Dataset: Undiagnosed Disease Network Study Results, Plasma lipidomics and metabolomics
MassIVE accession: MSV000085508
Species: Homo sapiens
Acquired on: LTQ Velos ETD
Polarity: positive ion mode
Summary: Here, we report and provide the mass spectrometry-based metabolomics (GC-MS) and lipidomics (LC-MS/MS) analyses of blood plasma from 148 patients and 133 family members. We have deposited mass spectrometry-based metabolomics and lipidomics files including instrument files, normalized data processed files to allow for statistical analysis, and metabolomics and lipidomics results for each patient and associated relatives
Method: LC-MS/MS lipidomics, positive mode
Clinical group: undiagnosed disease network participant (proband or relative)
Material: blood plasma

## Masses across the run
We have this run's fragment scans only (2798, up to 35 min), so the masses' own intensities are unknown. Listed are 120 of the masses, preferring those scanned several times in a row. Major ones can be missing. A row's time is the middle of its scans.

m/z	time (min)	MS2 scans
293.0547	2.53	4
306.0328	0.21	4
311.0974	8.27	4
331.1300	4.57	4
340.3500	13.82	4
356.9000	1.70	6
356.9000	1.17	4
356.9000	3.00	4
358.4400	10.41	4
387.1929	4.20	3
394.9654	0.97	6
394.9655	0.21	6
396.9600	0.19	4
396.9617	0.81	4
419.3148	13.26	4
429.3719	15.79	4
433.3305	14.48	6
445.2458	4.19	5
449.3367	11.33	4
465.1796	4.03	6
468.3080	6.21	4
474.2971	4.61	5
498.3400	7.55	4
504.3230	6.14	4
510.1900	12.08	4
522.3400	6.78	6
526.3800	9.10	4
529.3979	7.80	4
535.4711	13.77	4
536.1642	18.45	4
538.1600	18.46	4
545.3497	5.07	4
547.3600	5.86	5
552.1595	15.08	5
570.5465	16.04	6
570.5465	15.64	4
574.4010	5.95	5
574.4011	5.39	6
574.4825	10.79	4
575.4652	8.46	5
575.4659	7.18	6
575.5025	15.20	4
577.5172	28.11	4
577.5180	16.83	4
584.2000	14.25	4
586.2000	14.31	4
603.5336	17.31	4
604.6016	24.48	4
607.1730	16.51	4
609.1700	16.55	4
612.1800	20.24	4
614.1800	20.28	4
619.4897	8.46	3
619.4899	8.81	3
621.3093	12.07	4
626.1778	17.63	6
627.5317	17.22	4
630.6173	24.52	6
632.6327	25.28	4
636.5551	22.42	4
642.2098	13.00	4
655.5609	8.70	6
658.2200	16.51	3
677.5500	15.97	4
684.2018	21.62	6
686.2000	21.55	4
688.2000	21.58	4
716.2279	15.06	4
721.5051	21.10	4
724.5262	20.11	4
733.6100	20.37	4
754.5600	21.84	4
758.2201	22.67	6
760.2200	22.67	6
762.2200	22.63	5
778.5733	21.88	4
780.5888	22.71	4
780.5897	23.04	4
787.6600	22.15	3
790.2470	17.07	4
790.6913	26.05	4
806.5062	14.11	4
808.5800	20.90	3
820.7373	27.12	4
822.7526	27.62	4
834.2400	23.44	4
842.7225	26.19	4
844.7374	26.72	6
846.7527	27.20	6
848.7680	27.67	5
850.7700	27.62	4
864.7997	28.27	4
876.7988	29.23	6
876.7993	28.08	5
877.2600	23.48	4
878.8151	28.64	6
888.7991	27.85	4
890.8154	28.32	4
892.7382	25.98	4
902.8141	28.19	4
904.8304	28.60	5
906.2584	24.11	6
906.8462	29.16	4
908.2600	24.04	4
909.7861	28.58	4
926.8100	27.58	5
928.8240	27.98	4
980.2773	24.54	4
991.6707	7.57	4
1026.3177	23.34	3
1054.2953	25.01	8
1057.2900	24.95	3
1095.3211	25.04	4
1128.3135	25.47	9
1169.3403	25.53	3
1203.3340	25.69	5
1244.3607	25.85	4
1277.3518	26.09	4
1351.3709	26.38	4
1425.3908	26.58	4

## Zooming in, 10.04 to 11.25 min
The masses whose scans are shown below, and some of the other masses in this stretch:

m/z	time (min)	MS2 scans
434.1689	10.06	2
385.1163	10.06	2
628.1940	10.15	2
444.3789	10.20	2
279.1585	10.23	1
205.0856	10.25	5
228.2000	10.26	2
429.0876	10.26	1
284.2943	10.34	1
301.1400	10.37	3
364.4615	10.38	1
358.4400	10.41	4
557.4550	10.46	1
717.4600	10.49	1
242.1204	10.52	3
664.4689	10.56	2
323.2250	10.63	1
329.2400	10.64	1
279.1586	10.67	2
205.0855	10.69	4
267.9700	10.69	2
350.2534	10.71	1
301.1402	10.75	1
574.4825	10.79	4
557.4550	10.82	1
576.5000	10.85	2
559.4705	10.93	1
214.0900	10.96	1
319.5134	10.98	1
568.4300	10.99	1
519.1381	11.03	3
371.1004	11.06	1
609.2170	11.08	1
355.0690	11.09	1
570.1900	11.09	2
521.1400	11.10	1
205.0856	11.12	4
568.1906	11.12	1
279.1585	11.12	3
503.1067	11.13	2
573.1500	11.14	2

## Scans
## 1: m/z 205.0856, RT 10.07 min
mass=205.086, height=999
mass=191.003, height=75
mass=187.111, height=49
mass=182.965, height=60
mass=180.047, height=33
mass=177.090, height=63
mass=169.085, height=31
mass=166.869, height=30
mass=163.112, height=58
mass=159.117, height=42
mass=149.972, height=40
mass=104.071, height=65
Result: Ion formula probably C12H13O3+. This scan alone may not settle the call.

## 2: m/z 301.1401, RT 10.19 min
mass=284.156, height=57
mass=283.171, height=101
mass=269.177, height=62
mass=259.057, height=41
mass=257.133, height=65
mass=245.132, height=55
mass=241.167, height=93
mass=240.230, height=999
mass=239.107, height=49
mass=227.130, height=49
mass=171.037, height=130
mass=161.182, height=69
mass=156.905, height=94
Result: Composition C16H22NaO4+; not identified further. This ion alone may not settle the call. Some main peaks are unassigned, so the spectrum may be mixed.

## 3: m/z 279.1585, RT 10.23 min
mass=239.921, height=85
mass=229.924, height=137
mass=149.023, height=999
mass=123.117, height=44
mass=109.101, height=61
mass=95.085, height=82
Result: C16H23O4+; most likely C16H22O4 as [M+H]+. No structure assigned. (p = 0.95). Likely class: Benzene and substituted derivatives.
Fragment ions: 149.023 C8H5O3+ (loss of C8H18O); 123.117 C9H15+ (loss of C7H8O4); 109.101 C8H13+ (loss of C8H10O4); 95.085 C7H11+ (loss of C9H12O4)

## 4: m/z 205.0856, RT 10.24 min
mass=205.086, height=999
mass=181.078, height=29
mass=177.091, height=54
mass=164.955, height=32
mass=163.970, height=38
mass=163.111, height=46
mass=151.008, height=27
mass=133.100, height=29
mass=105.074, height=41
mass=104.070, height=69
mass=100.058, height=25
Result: Ion formula probably C12H13O3+. This scan alone may not settle the call.

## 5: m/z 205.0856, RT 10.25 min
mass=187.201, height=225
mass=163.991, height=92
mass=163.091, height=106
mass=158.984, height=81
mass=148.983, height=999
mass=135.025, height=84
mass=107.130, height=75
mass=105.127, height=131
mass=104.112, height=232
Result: Ion formula probably C12H13O3+. This scan alone may not settle the call. Some main peaks are unassigned, so the spectrum may be mixed.

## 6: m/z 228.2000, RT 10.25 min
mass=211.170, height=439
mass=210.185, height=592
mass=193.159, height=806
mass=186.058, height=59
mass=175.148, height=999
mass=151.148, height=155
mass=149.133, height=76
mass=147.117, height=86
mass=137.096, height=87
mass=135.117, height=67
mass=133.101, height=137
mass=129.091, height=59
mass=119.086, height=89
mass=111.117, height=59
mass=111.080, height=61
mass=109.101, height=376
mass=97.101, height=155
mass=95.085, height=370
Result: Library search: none. Formula: undetermined.

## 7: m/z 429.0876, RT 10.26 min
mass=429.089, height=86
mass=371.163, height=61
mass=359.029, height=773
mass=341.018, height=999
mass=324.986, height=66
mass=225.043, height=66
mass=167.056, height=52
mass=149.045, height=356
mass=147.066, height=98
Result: Reads as siloxane background ion. (p = 0.95)

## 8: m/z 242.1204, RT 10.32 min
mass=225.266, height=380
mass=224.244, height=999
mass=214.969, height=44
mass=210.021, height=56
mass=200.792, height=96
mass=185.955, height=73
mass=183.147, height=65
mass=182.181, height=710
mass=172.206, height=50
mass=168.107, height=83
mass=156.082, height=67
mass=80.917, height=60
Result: Ion formula probably C12H20NO2S+. This scan alone may not settle the call. Some main peaks are unassigned, so the spectrum may be mixed.

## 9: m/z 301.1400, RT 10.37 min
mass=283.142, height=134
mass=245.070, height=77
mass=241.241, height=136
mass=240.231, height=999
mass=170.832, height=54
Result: Composition C16H22NaO4+; not identified further. This ion alone may not settle the call. Some main peaks are unassigned, so the spectrum may be mixed.

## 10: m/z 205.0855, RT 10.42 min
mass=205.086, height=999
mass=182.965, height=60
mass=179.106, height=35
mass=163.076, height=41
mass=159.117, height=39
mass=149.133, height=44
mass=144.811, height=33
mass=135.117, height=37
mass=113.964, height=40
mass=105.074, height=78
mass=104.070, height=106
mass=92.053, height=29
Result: Ion formula probably C12H13O3+. This scan alone may not settle the call.

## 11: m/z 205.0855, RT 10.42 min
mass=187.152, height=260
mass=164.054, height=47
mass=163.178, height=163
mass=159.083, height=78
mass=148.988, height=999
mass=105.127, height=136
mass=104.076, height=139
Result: Ion formula probably C12H13O3+. This scan alone may not settle the call. Some main peaks are unassigned, so the spectrum may be mixed.

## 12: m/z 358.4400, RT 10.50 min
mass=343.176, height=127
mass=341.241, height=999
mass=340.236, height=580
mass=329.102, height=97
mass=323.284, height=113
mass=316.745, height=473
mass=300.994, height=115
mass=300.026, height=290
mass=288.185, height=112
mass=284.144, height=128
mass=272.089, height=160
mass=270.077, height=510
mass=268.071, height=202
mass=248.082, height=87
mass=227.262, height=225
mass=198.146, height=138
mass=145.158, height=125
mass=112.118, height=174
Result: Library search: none. Formula: undetermined. By mass alone: 145.158 C9H21O+.

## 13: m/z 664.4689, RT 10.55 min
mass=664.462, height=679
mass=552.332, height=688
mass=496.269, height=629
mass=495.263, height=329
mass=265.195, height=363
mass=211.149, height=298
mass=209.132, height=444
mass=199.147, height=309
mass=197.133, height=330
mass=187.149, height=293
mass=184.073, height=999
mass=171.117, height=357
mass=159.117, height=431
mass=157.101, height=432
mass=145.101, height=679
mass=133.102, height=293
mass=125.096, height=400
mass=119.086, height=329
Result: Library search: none. Formula: undetermined. By mass alone: 171.117 C13H15+, 159.117 C12H15+, 157.101 C12H13+, 145.101 C11H13+, 125.096 C8H13O+, 119.086 C9H11+.

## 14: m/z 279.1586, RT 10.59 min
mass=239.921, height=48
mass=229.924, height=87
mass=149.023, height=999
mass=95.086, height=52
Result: [M+H]+ of C16H22O4; a weak lead is Dibutyl phthalate, CCCCOC(=O)c1ccccc1C(=O)OCCCC or something close to it. (p = 0.51). Likely class: Benzene and substituted derivatives.
Fragment ions: 149.023 C8H5O3+ (loss of C8H18O); 95.086 C7H11+ (loss of C9H12O4)

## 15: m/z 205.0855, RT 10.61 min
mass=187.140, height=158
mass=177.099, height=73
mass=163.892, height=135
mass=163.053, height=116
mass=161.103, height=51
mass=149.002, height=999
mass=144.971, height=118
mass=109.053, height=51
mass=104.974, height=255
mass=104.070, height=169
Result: Ion formula probably C12H13O3+. This scan alone may not settle the call. Some main peaks are unassigned, so the spectrum may be mixed.

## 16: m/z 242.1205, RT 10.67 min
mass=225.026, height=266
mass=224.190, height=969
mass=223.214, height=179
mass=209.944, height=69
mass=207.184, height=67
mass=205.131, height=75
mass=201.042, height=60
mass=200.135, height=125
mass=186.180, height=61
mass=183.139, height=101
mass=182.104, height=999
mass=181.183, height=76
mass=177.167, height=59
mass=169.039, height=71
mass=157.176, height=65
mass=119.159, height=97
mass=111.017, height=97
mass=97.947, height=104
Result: Ion formula probably C12H20NO2S+. This scan alone may not settle the call. Some main peaks are unassigned, so the spectrum may be mixed.

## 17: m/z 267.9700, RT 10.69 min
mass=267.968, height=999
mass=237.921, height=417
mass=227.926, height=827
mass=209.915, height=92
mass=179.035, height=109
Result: Reads as inorganic or metal-containing ion. (p = 0.80)

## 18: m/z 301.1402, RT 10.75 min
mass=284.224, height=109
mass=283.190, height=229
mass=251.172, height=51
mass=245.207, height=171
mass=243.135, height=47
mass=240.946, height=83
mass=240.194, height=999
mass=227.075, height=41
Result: Ion formula probably C16H22NaO4+. This scan alone may not settle the call. Some main peaks are unassigned, so the spectrum may be mixed.

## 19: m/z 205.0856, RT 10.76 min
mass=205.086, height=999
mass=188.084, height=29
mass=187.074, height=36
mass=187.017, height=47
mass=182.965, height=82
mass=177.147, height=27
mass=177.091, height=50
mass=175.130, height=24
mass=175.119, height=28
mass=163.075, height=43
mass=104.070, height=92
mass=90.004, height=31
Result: Ion formula probably C12H13O3+.

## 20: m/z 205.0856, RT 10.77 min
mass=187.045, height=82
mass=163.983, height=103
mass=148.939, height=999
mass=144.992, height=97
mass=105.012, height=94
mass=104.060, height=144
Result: Ion formula probably C12H13O3+. This scan alone may not settle the call. Some main peaks are unassigned, so the spectrum may be mixed.

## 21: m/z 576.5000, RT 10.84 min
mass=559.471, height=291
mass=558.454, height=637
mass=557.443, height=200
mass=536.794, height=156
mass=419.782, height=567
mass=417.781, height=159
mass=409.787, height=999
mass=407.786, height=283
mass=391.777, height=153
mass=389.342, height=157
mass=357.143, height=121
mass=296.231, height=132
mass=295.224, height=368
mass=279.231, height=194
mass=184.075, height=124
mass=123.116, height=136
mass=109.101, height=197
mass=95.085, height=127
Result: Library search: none. Formula: undetermined. By mass alone: 123.116 C9H15+, 109.101 C8H13+, 95.085 C7H11+.

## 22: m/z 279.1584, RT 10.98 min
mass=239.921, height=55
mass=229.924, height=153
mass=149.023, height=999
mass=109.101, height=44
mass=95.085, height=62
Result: [M+H]+ of C16H22O4; a weak lead is Dibutyl phthalate, CCCCOC(=O)c1ccccc1C(=O)OCCCC or something close to it. (p = 0.50). Likely class: Benzene and substituted derivatives.
Fragment ions: 149.023 C8H5O3+ (loss of C8H18O); 109.101 C8H13+ (loss of C8H10O4); 95.085 C7H11+ (loss of C9H12O4)

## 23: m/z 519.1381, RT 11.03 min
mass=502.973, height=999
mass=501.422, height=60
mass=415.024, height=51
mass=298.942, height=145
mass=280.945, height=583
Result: Reads as siloxane background ion. This scan alone may not settle the call. (p = 0.93)

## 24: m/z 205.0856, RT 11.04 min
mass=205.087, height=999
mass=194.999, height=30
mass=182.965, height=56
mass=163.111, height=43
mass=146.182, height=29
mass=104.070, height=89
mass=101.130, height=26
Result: Ion formula probably C12H13O3+. This scan alone may not settle the call.

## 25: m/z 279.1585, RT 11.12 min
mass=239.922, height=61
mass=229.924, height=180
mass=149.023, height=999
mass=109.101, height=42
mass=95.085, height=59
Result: C16H23O4+; most likely C16H22O4 as [M+H]+. No structure assigned. (p = 0.94). Likely class: Benzene and substituted derivatives.
Fragment ions: 149.023 C8H5O3+ (loss of C8H18O); 109.101 C8H13+ (loss of C8H10O4); 95.085 C7H11+ (loss of C9H12O4)

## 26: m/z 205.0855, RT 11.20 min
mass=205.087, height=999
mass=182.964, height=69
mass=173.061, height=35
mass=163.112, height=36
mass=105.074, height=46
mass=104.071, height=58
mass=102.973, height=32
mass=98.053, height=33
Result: Ion formula probably C12H13O3+. This scan alone may not settle the call.

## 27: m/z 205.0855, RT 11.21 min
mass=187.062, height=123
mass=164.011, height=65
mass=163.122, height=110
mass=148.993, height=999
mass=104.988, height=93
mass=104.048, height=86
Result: Ion formula probably C12H13O3+. This scan alone may not settle the call. Some main peaks are unassigned, so the spectrum may be mixed.

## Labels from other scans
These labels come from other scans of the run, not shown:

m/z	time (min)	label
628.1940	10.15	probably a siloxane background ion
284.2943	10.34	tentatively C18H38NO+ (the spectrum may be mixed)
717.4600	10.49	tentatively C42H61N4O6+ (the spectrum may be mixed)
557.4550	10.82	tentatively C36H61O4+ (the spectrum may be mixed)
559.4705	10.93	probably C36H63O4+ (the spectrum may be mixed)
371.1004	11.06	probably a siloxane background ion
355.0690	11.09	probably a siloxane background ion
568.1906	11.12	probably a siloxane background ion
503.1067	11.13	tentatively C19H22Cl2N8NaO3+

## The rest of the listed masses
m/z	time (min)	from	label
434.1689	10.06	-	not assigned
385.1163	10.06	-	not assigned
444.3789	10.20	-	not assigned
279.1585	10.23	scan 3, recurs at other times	probably C16H22O4 [M+H]+ (perhaps background, or a peak's tail)
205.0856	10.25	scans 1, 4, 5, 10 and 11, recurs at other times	tentatively C12H13O3+ (perhaps background, or a peak's tail)
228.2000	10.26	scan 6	not assigned
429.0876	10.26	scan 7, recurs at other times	probably a siloxane background ion (perhaps background, or a peak's tail)
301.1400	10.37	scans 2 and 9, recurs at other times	probably C16H22NaO4+ (the spectrum may be mixed) (perhaps background, or a peak's tail)
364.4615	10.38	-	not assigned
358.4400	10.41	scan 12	not assigned
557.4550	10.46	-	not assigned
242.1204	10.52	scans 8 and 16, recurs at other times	tentatively C12H20NO2S+ (the spectrum may be mixed) (perhaps background, or a peak's tail)
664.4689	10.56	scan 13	not assigned
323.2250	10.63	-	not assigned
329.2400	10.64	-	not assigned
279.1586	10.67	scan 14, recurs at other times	tentatively Dibutyl phthalate or an isomer, C16H22O4 [M+H]+, usually a lab contaminant (perhaps background, or a peak's tail)
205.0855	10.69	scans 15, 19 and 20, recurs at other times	tentatively C12H13O3+ (the spectrum may be mixed) (perhaps background, or a peak's tail)
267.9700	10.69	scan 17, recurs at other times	probably an inorganic or metal-containing ion (perhaps background, or a peak's tail)
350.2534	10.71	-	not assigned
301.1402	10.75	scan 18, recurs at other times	tentatively C16H22NaO4+ (the spectrum may be mixed) (perhaps background, or a peak's tail)
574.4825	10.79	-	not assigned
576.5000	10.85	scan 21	not assigned
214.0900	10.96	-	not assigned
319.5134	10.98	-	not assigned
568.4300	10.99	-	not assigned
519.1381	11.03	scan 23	probably a siloxane background ion
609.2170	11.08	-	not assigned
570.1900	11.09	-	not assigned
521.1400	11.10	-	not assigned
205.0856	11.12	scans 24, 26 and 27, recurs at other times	tentatively C12H13O3+ (perhaps background, or a peak's tail)
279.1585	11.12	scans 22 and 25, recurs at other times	tentatively Dibutyl phthalate or an isomer, C16H22O4 [M+H]+, usually a lab contaminant (perhaps background, or a peak's tail)
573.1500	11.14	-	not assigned